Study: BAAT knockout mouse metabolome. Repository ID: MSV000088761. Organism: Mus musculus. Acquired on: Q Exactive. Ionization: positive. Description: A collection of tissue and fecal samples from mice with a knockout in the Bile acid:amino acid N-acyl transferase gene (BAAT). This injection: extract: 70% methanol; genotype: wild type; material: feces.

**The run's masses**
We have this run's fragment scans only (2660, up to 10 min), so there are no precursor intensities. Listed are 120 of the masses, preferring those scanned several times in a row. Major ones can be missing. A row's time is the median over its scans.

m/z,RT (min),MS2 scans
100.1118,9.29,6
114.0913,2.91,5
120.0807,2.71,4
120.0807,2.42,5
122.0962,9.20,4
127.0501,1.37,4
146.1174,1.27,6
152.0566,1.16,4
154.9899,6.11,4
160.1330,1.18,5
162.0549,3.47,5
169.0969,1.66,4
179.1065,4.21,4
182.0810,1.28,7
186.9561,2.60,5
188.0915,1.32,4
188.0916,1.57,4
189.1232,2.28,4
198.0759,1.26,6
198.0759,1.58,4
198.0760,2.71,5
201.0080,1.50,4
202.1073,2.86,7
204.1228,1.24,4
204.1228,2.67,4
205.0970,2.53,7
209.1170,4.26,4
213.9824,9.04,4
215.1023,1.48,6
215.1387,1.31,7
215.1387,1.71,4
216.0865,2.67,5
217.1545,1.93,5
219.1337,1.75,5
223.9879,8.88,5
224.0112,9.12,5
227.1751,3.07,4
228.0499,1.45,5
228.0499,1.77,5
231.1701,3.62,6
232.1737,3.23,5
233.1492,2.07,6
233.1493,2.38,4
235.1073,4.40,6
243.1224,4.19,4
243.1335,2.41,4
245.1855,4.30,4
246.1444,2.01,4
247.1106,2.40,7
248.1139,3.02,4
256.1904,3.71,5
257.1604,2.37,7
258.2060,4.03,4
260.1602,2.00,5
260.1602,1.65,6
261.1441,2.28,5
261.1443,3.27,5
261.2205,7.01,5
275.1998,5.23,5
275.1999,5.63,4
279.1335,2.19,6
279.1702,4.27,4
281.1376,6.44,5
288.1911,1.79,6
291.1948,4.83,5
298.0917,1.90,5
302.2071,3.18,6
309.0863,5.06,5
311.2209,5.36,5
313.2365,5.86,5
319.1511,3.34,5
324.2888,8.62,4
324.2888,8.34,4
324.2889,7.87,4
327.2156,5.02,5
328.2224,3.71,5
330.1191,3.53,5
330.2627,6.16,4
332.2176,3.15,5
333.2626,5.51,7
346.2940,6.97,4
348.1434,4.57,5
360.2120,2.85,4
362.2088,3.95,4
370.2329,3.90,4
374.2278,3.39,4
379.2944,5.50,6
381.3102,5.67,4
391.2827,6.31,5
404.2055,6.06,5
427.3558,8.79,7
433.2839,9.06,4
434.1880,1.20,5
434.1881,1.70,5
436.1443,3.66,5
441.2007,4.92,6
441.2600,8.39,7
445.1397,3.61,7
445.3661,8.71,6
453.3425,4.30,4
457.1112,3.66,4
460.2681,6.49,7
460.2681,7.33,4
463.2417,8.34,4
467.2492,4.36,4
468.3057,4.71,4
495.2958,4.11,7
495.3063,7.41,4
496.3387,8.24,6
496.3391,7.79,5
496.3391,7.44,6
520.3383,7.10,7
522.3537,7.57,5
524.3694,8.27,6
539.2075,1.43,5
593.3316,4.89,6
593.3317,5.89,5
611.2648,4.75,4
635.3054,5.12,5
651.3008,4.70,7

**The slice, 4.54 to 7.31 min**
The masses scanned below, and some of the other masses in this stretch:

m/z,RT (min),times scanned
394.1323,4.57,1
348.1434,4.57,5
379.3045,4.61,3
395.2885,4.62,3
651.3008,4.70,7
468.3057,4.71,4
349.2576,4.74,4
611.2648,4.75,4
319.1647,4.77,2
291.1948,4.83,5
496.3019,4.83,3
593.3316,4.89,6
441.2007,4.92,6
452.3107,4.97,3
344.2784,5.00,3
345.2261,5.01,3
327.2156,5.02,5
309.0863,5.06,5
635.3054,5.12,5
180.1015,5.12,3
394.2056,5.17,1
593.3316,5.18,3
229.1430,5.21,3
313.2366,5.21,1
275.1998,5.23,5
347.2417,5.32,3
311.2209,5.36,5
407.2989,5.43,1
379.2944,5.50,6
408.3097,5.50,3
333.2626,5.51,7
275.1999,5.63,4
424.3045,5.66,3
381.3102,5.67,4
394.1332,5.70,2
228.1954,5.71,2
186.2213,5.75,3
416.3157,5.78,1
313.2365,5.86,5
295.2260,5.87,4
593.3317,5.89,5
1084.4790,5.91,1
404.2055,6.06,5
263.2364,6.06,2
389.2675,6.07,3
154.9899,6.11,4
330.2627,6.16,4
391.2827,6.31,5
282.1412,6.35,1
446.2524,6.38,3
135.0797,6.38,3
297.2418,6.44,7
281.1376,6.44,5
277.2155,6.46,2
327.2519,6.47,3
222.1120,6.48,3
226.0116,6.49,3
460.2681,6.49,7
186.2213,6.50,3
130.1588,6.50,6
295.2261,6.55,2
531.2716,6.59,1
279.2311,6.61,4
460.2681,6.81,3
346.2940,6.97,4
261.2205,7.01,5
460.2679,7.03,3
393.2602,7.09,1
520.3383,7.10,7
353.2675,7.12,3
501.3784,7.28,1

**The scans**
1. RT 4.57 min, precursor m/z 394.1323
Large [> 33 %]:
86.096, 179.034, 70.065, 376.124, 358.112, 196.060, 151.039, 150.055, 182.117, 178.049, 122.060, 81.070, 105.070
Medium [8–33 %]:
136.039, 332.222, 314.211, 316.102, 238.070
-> Tentative composition C15H24NO11+. This scan alone may not settle the call.
Candidates for C15H23NO11 [M+H]+, with the chance of each:
  CC(=O)NC1C(O)CC(O)(C(=O)O)OC1C(OC(C)=O)C(O)COC(C)=O: 11%
  something else: 89%
Peak formulas, by exact mass:
  376.124: C15H22NO10+ (loss of H2O)
  358.112: C15H20NO9+ (loss of 2 H2O)
  316.102: C13H18NO8+ (loss of C2H6O3)
  196.060: C9H10NO4+
  182.117: C10H16NO2+
  179.034: C9H7O4+
  178.049: C9H8NO3+
  151.039: C8H7O3+
  150.055: C8H8NO2+
  136.039: C7H6NO2+
  122.060: C7H8NO+
  105.070: C8H9+
  86.096: C5H12N+
  81.070: C6H9+
  70.065: C4H8N+

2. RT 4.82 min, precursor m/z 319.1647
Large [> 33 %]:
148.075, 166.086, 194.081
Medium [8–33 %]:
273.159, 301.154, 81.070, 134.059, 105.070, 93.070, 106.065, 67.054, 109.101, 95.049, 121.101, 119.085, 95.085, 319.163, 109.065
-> Likely formula C17H22N2O4 ([M+H]+, ion C17H23N2O4+). Class: Carboxylic acids and derivatives. This scan alone may not settle the call.
Peak formulas, by exact mass:
  319.163: C17H23N2O4+ precursor
  301.154: C17H21N2O3+ (loss of H2O)
  273.159: C16H21N2O2+ (loss of CH2O2)
  194.081: C10H12NO3+
  166.086: C9H12NO2+
  148.075: C9H10NO+
  134.059: C8H8NO+
  121.101: C9H13+
  119.085: C9H11+
  109.101: C8H13+
  109.065: C7H9O+
  106.065: C7H8N+
  105.070: C8H9+
  95.085: C7H11+
  95.049: C6H7O+
  93.070: C7H9+
  81.070: C6H9+
  67.054: C5H7+

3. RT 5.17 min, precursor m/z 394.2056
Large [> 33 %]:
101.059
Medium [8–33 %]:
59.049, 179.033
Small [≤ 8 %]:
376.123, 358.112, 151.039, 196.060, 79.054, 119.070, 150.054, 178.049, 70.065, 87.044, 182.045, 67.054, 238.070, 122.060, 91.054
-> Candidate ion formulas, none certain: C17H32NO9+, score 0.71. If right, neutral C17H28O9, [M+NH4]+. Under C17H32NO9+: assigned ions: 196.060 C9H10NO4+, 182.045 C8H8NO4+, 179.033 C9H7O4+, 178.049 C9H8NO3+, 151.039 C8H7O3+, 150.054 C8H8NO2+, 119.070 C5H11O3+, 101.059 C5H9O2+, 87.044 C4H7O2+, 79.054 C6H7+, 59.049 C3H7O+.

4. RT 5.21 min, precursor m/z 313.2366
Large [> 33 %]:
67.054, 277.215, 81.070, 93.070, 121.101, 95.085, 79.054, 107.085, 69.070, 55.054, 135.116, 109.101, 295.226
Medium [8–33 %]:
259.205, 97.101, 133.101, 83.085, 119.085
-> Tentatively the lipid FA 18:1;O3 (C18H34O5, [M+H-H2O]+).
Peak formulas, by exact mass:
  295.226: C18H31O3+ (loss of H2O)
  277.215: C18H29O2+ (loss of 2 H2O)
  259.205: C18H27O+ (loss of 3 H2O)
  135.116: C10H15+
  133.101: C10H13+
  121.101: C9H13+
  119.085: C9H11+
  109.101: C8H13+
  107.085: C8H11+
  97.101: C7H13+
  95.085: C7H11+
  93.070: C7H9+
  83.085: C6H11+
  81.070: C6H9+
  79.054: C6H7+
  69.070: C5H9+
  67.054: C5H7+
  55.054: C4H7+

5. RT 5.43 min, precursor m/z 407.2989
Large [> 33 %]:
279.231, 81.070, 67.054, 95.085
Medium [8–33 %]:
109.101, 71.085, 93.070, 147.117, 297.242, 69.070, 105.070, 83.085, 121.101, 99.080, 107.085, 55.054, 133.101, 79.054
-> Likely formula C21H42O7 ([M+H]+, ion C21H43O7+).
Peak formulas, by exact mass:
  297.242: C18H33O3+
  279.231: C18H31O2+
  147.117: C11H15+
  133.101: C10H13+
  121.101: C9H13+
  109.101: C8H13+
  107.085: C8H11+
  105.070: C8H9+
  99.080: C6H11O+
  95.085: C7H11+
  93.070: C7H9+
  83.085: C6H11+
  81.070: C6H9+
  79.054: C6H7+
  71.085: C5H11+
  69.070: C5H9+
  67.054: C5H7+
  55.054: C4H7+

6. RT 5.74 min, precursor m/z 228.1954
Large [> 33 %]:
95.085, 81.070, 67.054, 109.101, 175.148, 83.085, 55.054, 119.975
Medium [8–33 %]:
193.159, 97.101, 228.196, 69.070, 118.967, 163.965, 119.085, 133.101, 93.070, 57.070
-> The ion is C13H26NO2+.
Peak formulas, by exact mass:
  228.196: C13H26NO2+ precursor
  193.159: C13H21O+ (loss of H2O + NH3)
  175.148: C13H19+ (loss of 2 H2O + NH3)
  133.101: C10H13+
  119.085: C9H11+
  109.101: C8H13+
  97.101: C7H13+
  95.085: C7H11+
  93.070: C7H9+
  83.085: C6H11+
  81.070: C6H9+
  69.070: C5H9+
  67.054: C5H7+
  57.070: C4H9+
  55.054: C4H7+

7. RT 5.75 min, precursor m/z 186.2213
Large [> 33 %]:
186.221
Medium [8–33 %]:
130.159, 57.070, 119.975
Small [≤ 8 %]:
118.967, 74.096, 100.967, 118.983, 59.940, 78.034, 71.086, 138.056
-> The ion is C12H28N+.
Peak formulas, by exact mass:
  186.221: C12H28N+ precursor
  130.159: C8H20N+ (loss of C4H8)
  74.096: C4H12N+
  71.086: C5H11+
  57.070: C4H9+

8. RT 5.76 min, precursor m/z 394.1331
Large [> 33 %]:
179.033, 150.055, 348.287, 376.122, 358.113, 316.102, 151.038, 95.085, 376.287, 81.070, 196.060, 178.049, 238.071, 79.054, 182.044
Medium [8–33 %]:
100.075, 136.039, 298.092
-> Likely formula C15H23NO11 ([M+H]+, ion C15H24NO11+).
Candidates for C15H23NO11 [M+H]+, with the chance of each:
  CC(=O)NC1C(O)CC(O)(C(=O)O)OC1C(OC(C)=O)C(O)COC(C)=O: 16%
  CC(=O)NC1C(O)CC(O)(C(=O)O)OC1C(O)C(COC(C)=O)OC(C)=O: 7%
  CC(=O)NC(C(O)CC(=O)C(=O)O)C(O)C(OC(C)=O)C(O)COC(C)=O: 6%
  CC(=O)OCC(O)C(O)C1OC(O)(C(=O)O)C(C(C)=O)C(OC(C)=O)C1N: 4%
  something else: 67%
Peak formulas, by exact mass:
  376.122: C15H22NO10+ (loss of H2O)
  358.113: C15H20NO9+ (loss of 2 H2O)
  316.102: C13H18NO8+ (loss of C2H6O3)
  298.092: C13H16NO7+
  196.060: C9H10NO4+
  182.044: C8H8NO4+
  179.033: C9H7O4+
  178.049: C9H8NO3+
  151.038: C8H7O3+
  150.055: C8H8NO2+
  136.039: C7H6NO2+
  100.075: C5H10NO+
  95.085: C7H11+
  81.070: C6H9+
  79.054: C6H7+

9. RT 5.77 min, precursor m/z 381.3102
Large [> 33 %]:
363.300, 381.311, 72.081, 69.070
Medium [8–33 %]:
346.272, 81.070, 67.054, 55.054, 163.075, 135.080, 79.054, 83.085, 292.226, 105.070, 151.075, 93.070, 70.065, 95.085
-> Tentative composition C22H41N2O3+.
Peak formulas, by exact mass:
  381.311: C22H41N2O3+ precursor
  363.300: C22H39N2O2+ (loss of H2O)
  346.272: C22H36NO2+ (loss of H2O + NH3)
  292.226: C18H30NO2+ (loss of C4H11NO)
  163.075: C10H11O2+
  151.075: C9H11O2+
  135.080: C9H11O+
  105.070: C8H9+
  95.085: C7H11+
  93.070: C7H9+
  83.085: C6H11+
  81.070: C6H9+
  79.054: C6H7+
  72.081: C4H10N+
  70.065: C4H8N+
  69.070: C5H9+
  67.054: C5H7+
  55.054: C4H7+

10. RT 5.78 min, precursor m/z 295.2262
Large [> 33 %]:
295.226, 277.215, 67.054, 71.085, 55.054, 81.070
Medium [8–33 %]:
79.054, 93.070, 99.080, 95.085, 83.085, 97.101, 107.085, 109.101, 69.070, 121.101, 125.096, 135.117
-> The ion is C18H31O3+.
Peak formulas, by exact mass:
  295.226: C18H31O3+ precursor
  277.215: C18H29O2+ (loss of H2O)
  135.117: C10H15+
  125.096: C8H13O+
  121.101: C9H13+
  109.101: C8H13+
  107.085: C8H11+
  99.080: C6H11O+
  97.101: C7H13+
  95.085: C7H11+
  93.070: C7H9+
  83.085: C6H11+
  81.070: C6H9+
  79.054: C6H7+
  71.085: C5H11+
  69.070: C5H9+
  67.054: C5H7+
  55.054: C4H7+

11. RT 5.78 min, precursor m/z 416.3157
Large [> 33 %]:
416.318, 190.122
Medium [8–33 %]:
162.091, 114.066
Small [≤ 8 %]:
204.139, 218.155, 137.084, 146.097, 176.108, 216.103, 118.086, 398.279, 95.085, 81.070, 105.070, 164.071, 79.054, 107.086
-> Candidate ion formulas, none certain: C26H42NO3+, score 0.50. Under C26H42NO3+: assigned ions: 190.122 C12H16NO+, 164.071 C9H10NO2+, 162.091 C10H12NO+, 146.097 C10H12N+, 118.086 C5H12NO2+, 107.086 C8H11+, 105.070 C8H9+, 95.085 C7H11+, 81.070 C6H9+, 79.054 C6H7+.

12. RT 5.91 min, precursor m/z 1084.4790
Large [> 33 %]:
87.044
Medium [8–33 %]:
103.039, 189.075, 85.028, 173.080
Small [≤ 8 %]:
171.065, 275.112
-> Fragments with one fitting formula: 173.080 C8H13O4+, 171.065 C8H11O4+, 103.039 C4H7O3+, 87.044 C4H7O2+, 85.028 C4H5O2+.

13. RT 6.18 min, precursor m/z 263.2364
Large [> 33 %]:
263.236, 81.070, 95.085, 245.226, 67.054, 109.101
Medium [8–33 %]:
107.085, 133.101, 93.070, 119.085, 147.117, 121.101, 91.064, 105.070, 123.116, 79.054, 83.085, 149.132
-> The ion is C18H31O+. Class: Fatty Acyls.
Peak formulas, by exact mass:
  263.236: C18H31O+ precursor
  245.226: C18H29+ (loss of H2O)
  149.132: C11H17+
  147.117: C11H15+
  133.101: C10H13+
  123.116: C9H15+
  121.101: C9H13+
  119.085: C9H11+
  109.101: C8H13+
  107.085: C8H11+
  105.070: C8H9+
  95.085: C7H11+
  93.070: C7H9+
  83.085: C6H11+
  81.070: C6H9+
  79.054: C6H7+
  67.054: C5H7+

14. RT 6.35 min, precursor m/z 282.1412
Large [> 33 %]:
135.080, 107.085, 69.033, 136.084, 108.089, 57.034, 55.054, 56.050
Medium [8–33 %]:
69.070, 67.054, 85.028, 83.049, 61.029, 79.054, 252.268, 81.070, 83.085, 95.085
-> The ion is C15H21O5+. What was isolated is the M+1 isotope of that ion.

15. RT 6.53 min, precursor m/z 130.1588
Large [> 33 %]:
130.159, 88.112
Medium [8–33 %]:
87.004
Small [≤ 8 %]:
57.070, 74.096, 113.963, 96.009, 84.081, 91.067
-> The ion is C8H20N+. Class: Organonitrogen compounds. Possibly formed in the source.
Peak formulas, by exact mass:
  130.159: C8H20N+ precursor
  88.112: C5H14N+ (loss of C3H6)
  74.096: C4H12N+ (loss of C4H8)
  57.070: C4H9+ (loss of C4H11N)

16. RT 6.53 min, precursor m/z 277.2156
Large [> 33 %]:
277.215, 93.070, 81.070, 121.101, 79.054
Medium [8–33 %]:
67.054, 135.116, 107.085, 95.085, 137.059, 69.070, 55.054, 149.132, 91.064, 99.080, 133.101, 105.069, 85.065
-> The ion is C18H29O2+. Class: Fatty Acyls.
Peak formulas, by exact mass:
  277.215: C18H29O2+ precursor
  149.132: C11H17+
  137.059: C8H9O2+
  135.116: C10H15+
  133.101: C10H13+
  121.101: C9H13+
  107.085: C8H11+
  105.069: C8H9+
  99.080: C6H11O+
  95.085: C7H11+
  93.070: C7H9+
  85.065: C5H9O+
  81.070: C6H9+
  79.054: C6H7+
  69.070: C5H9+
  67.054: C5H7+
  55.054: C4H7+

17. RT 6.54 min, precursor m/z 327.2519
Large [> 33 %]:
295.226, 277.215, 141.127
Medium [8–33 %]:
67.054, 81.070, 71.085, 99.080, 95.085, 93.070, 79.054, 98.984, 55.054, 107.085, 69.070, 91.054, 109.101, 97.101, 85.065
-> Likely formula C19H34O4 ([M+H]+, ion C19H35O4+). Class: Fatty Acyls.
Candidates for C19H34O4 [M+H]+, with the chance of each:
  CCCCCC(=O)CCCC(=O)CCCCCCCC(=O)OC (in silico): 12%
  something else: 88%
Peak formulas, by exact mass:
  295.226: C18H31O3+ (loss of CH4O)
  277.215: C18H29O2+
  141.127: C9H17O+
  109.101: C8H13+
  107.085: C8H11+
  99.080: C6H11O+
  97.101: C7H13+
  95.085: C7H11+
  93.070: C7H9+
  91.054: C7H7+
  85.065: C5H9O+
  81.070: C6H9+
  79.054: C6H7+
  71.085: C5H11+
  69.070: C5H9+
  67.054: C5H7+
  55.054: C4H7+

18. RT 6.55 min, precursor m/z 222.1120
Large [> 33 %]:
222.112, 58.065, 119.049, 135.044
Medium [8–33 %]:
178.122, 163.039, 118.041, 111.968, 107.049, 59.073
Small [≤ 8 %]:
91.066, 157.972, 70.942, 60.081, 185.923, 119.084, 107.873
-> The ion is C12H16NO3+.
Peak formulas, by exact mass:
  222.112: C12H16NO3+ precursor
  178.122: C11H16NO+ (loss of CO2)
  163.039: C9H7O3+ (loss of C3H9N)
  135.044: C8H7O2+ (loss of C4H9NO)
  119.084: C9H11+
  119.049: C8H7O+
  118.041: C8H6O+•
  107.049: C7H7O+
  60.081: C3H10N+
  58.065: C3H8N+

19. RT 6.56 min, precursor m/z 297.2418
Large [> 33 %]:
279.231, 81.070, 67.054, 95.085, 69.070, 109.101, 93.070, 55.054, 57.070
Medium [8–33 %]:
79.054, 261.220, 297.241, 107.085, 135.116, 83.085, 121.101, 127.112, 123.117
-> The ion is C18H33O3+.
Peak formulas, by exact mass:
  297.241: C18H33O3+ precursor
  279.231: C18H31O2+ (loss of H2O)
  261.220: C18H29O+ (loss of 2 H2O)
  135.116: C10H15+
  127.112: C8H15O+
  123.117: C9H15+
  121.101: C9H13+
  109.101: C8H13+
  107.085: C8H11+
  95.085: C7H11+
  93.070: C7H9+
  83.085: C6H11+
  81.070: C6H9+
  79.054: C6H7+
  69.070: C5H9+
  67.054: C5H7+
  57.070: C4H9+
  55.054: C4H7+

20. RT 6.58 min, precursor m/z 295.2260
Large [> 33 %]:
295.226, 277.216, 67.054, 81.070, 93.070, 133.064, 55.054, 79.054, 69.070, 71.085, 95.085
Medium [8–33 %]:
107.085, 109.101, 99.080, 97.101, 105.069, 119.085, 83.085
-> The ion is C18H31O3+.
Peak formulas, by exact mass:
  295.226: C18H31O3+ precursor
  277.216: C18H29O2+ (loss of H2O)
  133.064: C9H9O+
  119.085: C9H11+
  109.101: C8H13+
  107.085: C8H11+
  105.069: C8H9+
  99.080: C6H11O+
  97.101: C7H13+
  95.085: C7H11+
  93.070: C7H9+
  83.085: C6H11+
  81.070: C6H9+
  79.054: C6H7+
  71.085: C5H11+
  69.070: C5H9+
  67.054: C5H7+
  55.054: C4H7+

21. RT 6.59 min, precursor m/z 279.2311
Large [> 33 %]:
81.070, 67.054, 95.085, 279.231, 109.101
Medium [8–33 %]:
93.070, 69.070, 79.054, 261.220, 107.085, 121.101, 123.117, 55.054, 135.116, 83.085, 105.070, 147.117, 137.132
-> The ion is C18H31O2+. Class: Fatty Acyls.
Peak formulas, by exact mass:
  279.231: C18H31O2+ precursor
  261.220: C18H29O+ (loss of H2O)
  147.117: C11H15+
  137.132: C10H17+
  135.116: C10H15+
  123.117: C9H15+
  121.101: C9H13+
  109.101: C8H13+
  107.085: C8H11+
  105.070: C8H9+
  95.085: C7H11+
  93.070: C7H9+
  83.085: C6H11+
  81.070: C6H9+
  79.054: C6H7+
  69.070: C5H9+
  67.054: C5H7+
  55.054: C4H7+

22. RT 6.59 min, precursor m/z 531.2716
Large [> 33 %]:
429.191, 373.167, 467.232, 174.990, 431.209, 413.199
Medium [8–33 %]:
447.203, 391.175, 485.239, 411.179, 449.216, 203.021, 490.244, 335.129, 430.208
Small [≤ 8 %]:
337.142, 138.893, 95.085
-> Fragments with one fitting formula: 95.085 C7H11+.

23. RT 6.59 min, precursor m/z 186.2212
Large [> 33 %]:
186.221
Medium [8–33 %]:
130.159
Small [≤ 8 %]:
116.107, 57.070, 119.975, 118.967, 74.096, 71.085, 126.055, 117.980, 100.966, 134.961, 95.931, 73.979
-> The ion is C12H28N+. Class: Organonitrogen compounds.
Peak formulas, by exact mass:
  186.221: C12H28N+ precursor
  130.159: C8H20N+ (loss of C4H8)
  74.096: C4H12N+
  71.085: C5H11+
  57.070: C4H9+

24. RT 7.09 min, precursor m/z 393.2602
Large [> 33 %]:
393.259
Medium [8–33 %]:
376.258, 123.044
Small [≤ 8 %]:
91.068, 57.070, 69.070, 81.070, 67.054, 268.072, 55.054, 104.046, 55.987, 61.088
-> Tentatively the lipid MG 18:2;O (C21H38O5, [M+Na]+). Another ion of the same compound would help confirm this.
Peak formulas, by exact mass:
  393.259: C21H38NaO5+ precursor
  123.044: C7H7O2+
  81.070: C6H9+
  69.070: C5H9+
  67.054: C5H7+
  57.070: C4H9+
  55.054: C4H7+

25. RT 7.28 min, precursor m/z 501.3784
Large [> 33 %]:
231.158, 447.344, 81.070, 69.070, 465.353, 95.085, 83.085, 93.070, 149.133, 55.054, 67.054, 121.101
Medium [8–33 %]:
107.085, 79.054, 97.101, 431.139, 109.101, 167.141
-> Likely formula C28H52O7 ([M+H]+, ion C28H53O7+).
Peak formulas, by exact mass:
  231.158: C12H23O4+
  149.133: C11H17+
  121.101: C9H13+
  109.101: C8H13+
  107.085: C8H11+
  97.101: C7H13+
  95.085: C7H11+
  93.070: C7H9+
  83.085: C6H11+
  81.070: C6H9+
  79.054: C6H7+
  69.070: C5H9+
  67.054: C5H7+
  55.054: C4H7+

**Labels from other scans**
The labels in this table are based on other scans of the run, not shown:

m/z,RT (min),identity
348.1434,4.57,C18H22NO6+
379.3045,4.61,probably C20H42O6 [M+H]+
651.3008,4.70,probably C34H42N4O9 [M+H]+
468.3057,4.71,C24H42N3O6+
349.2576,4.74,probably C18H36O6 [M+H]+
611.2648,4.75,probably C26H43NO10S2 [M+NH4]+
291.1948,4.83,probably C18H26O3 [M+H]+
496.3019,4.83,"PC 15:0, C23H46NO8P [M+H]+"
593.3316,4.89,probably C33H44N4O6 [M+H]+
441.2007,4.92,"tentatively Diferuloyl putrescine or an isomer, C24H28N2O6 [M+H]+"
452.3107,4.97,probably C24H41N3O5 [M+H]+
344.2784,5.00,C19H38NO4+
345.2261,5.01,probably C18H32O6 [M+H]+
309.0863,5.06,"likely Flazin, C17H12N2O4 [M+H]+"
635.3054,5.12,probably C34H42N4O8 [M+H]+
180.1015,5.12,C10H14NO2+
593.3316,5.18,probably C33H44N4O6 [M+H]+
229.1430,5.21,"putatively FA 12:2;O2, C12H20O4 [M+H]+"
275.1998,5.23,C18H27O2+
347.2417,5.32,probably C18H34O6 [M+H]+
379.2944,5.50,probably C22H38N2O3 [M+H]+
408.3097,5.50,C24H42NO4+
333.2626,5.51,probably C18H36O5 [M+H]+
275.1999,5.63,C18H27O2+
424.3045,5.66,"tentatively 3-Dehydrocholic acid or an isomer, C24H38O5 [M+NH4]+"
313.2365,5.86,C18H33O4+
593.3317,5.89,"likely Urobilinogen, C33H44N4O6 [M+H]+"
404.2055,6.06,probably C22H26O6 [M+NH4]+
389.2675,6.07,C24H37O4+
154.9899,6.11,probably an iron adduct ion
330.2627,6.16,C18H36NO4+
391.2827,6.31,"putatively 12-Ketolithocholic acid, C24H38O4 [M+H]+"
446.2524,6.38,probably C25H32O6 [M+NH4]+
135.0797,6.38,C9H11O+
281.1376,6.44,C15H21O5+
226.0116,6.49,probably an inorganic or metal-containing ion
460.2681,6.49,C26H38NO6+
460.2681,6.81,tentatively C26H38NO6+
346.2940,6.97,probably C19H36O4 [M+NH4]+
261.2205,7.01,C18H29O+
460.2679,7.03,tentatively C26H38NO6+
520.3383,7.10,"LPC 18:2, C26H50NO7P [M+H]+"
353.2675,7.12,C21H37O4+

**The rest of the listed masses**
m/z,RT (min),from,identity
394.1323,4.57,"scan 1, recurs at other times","tentatively C15H24NO11+ (perhaps background, or a peak's tail)"
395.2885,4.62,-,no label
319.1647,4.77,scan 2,probably C17H22N2O4 [M+H]+
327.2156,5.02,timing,probably [M+H-H2O]+ of the molecule that gives 345.2261 (C18H32O6)
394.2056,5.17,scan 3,no label
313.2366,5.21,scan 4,"tentatively FA 18:1;O3, C18H34O5 [M+H-H2O]+"
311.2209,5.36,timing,probably [M+H-2H2O]+ of the molecule that gives 347.2417 (C18H34O6)
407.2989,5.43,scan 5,probably C21H42O7 [M+H]+
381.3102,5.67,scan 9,tentatively C22H41N2O3+
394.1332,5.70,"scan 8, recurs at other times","probably C15H23NO11 [M+H]+ (perhaps background, or a peak's tail)"
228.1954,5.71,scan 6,C13H26NO2+
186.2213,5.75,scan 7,C12H28N+
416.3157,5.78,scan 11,no label
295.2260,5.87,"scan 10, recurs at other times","C18H31O3+ (perhaps background, or a peak's tail)"
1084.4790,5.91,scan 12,no label
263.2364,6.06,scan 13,C18H31O+
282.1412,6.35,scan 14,perhaps an isotope peak of C15H21O5+
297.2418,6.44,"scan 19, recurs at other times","C18H33O3+ (perhaps background, or a peak's tail)"
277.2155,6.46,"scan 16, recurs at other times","C18H29O2+ (perhaps background, or a peak's tail)"
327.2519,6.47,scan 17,probably C19H34O4 [M+H]+
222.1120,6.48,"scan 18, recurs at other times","C12H16NO3+ (perhaps background, or a peak's tail)"
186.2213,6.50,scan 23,C12H28N+
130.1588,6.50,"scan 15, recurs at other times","C8H20N+ (perhaps background, or a peak's tail)"
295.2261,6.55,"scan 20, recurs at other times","C18H31O3+ (perhaps background, or a peak's tail)"
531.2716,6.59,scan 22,no label
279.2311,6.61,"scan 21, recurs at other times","C18H31O2+ (perhaps background, or a peak's tail)"
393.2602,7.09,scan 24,"tentatively MG 18:2;O, C21H38O5 [M+Na]+"
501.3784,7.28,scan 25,probably C28H52O7 [M+H]+

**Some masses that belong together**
- At 5.01 min, 2 masses probably come from one molecule, C18H32O6: 345.2261 [M+H]+ and 327.2156 [M+H-H2O]+.
- At 5.32 min, 2 masses probably come from one molecule, C18H34O6: 347.2417 [M+H]+ and 311.2209 [M+H-2H2O]+.